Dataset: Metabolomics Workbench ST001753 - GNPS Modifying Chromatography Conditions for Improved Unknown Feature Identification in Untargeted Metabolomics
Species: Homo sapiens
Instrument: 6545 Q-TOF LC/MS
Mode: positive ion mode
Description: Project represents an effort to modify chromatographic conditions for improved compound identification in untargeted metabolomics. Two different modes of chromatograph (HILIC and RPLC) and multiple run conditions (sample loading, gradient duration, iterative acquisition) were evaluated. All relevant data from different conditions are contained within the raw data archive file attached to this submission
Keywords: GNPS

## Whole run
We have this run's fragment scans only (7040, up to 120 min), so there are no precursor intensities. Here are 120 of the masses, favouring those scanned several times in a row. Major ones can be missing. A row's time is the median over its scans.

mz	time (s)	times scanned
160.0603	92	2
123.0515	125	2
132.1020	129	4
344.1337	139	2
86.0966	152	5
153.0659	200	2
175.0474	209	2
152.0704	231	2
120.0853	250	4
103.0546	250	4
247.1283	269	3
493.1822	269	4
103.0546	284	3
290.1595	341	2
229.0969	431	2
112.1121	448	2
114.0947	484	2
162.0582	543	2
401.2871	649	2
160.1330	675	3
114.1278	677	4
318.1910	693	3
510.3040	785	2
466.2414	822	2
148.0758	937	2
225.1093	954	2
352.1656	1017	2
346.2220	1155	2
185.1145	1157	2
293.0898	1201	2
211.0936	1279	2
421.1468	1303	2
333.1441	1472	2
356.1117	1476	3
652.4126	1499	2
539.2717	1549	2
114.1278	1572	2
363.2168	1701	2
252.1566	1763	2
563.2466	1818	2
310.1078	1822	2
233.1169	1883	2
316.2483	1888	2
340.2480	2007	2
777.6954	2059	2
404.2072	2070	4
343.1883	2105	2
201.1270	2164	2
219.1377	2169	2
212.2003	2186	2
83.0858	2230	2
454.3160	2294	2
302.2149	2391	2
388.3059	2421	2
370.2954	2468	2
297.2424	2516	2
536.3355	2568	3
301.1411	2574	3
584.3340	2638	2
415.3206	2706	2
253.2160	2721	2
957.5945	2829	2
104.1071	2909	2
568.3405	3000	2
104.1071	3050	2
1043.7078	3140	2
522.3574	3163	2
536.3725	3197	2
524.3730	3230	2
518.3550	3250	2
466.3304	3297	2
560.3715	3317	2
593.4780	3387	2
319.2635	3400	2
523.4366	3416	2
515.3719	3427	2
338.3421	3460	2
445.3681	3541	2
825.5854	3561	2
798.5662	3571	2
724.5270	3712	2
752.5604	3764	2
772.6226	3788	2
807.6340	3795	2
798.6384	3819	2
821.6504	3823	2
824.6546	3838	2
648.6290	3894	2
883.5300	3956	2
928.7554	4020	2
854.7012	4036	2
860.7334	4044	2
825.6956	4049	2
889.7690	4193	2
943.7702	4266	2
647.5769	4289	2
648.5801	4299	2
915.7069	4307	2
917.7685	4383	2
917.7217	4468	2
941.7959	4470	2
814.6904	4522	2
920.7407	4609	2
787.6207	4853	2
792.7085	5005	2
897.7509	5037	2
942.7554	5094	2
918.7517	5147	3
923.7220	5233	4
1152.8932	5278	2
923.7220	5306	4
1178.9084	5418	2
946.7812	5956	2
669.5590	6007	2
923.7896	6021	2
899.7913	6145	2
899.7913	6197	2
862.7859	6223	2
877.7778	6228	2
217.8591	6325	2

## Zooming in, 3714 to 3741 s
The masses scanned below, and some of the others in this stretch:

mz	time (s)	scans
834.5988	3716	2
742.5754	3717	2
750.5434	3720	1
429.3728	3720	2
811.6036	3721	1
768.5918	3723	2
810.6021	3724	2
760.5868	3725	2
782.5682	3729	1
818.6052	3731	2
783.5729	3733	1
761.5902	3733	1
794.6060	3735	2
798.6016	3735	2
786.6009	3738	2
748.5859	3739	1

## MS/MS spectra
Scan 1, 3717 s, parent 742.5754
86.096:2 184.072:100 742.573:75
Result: Likely formula C42H80NO7P ([M+H]+, ion C42H81NO7P+). (p = 0.91) Class: Glycerophospholipids.

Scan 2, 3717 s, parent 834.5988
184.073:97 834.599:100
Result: Likely formula C48H84NO8P ([M+H]+, ion C48H85NO8P+). (p = 0.92) Class: Glycerophospholipids.

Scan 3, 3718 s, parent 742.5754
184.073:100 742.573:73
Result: Likely formula C42H80NO7P ([M+H]+, ion C42H81NO7P+). (p = 0.97)

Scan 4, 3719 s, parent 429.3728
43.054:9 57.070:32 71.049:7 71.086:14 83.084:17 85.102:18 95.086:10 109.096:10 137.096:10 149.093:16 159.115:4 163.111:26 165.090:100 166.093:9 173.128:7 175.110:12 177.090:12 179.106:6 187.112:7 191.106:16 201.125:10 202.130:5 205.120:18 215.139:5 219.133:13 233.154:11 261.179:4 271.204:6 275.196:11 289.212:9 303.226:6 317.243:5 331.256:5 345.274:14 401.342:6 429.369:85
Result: Small ions: 137.096 C9H13O+, 95.086 C7H11+, 71.086 C5H11+, 57.070 C4H9+, 43.054 C3H7+.

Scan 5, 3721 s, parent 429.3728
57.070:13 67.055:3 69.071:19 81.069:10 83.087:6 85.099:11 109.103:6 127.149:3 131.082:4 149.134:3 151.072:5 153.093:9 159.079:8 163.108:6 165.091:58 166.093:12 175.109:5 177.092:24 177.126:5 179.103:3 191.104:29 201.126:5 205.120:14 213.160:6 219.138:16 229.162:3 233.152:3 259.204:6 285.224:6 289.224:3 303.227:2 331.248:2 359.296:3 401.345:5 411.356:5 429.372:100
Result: Assigned product ions: 219.138 C14H19O2+, 165.091 C10H13O2+, 81.069 C6H9+, 57.070 C4H9+. Ion formula C29H49O2+; adduct and structure open.

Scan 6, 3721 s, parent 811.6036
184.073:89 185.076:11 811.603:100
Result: Lipid PC 38:4 (C46H84NO8P, [M+H]+); chains and positions are not fixed. The selected precursor is its M+1 isotope peak. (p = 0.91)

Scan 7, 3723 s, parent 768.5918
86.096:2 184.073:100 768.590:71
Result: Likely formula C44H82NO7P ([M+H]+, ion C44H83NO7P+). (p = 0.84)

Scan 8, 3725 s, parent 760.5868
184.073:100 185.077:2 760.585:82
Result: Likely formula C42H82NO8P ([M+H]+, ion C42H83NO8P+). (p = 0.90) Class: Glycerophospholipids.

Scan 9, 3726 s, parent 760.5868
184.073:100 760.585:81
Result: Likely formula C42H82NO8P ([M+H]+, ion C42H83NO8P+). (p = 0.90) Class: Glycerophospholipids.

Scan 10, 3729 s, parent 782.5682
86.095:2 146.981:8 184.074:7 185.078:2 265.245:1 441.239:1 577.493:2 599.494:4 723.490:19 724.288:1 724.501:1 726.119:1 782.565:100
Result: Elutes with scan 8, and the two masses fit one molecule, C42H82NO8P, as [M+H]+ there and [M+Na]+ here. Likely the lipid PC 34:1 (C42H82NO8P, [M+Na]+). (p = 0.89)

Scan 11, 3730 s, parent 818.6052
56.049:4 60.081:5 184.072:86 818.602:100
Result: Tentative composition C48H85NO7P+. (p = 0.72) Class: Glycerophospholipids.

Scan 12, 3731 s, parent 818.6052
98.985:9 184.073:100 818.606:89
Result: Tentative composition C48H85NO7P+. (p = 0.72)

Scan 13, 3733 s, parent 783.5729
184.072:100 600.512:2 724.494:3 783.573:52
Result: Tentative composition C42H82NNaO8P+. The selected precursor is its M+1 isotope peak. (p = 0.69)

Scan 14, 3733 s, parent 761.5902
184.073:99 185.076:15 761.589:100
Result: Likely the lipid PC 34:1 (C42H82NO8P, [M+H]+). The selected precursor is its M+1 isotope peak. (p = 0.75)

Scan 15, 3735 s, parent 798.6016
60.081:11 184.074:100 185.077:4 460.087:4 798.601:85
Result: Likely formula C45H84NO8P ([M+H]+, ion C45H85NO8P+). (p = 0.90) Class: Glycerophospholipids.

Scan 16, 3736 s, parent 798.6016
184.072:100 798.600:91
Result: Likely formula C45H84NO8P ([M+H]+, ion C45H85NO8P+). (p = 0.90) Class: Glycerophospholipids.

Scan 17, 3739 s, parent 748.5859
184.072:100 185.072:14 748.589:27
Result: Likely formula C41H82NO8P ([M+H]+, ion C41H83NO8P+). (p = 0.92) Class: Glycerophospholipids.

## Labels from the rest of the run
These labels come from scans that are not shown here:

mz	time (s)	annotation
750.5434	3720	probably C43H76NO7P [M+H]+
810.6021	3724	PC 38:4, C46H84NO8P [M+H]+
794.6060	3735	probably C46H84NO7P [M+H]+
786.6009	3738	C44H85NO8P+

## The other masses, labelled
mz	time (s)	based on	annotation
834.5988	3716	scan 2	probably C48H84NO8P [M+H]+
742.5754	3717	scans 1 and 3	probably C42H80NO7P [M+H]+
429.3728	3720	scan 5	probably C29H49O2+
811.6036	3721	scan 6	perhaps an isotope peak of C46H85NO8P+
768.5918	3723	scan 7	probably C44H82NO7P [M+H]+
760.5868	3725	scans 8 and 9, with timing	probably [M+H]+ of the molecule that gives 782.5682 (likely PC 34:1)
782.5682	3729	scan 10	likely PC 34:1, C42H82NO8P [M+Na]+
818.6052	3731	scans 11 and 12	tentatively C48H85NO7P+
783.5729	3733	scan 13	perhaps an isotope peak of C42H82NNaO8P+
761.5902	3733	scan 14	perhaps an isotope peak of C42H83NO8P+
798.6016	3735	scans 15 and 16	probably C45H84NO8P [M+H]+
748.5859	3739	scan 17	probably C41H82NO8P [M+H]+

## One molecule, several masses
- At 3729 s, 2 masses probably come from one molecule, likely PC 34:1 (C42H82NO8P): 782.5682 [M+Na]+ and 760.5868 [M+H]+.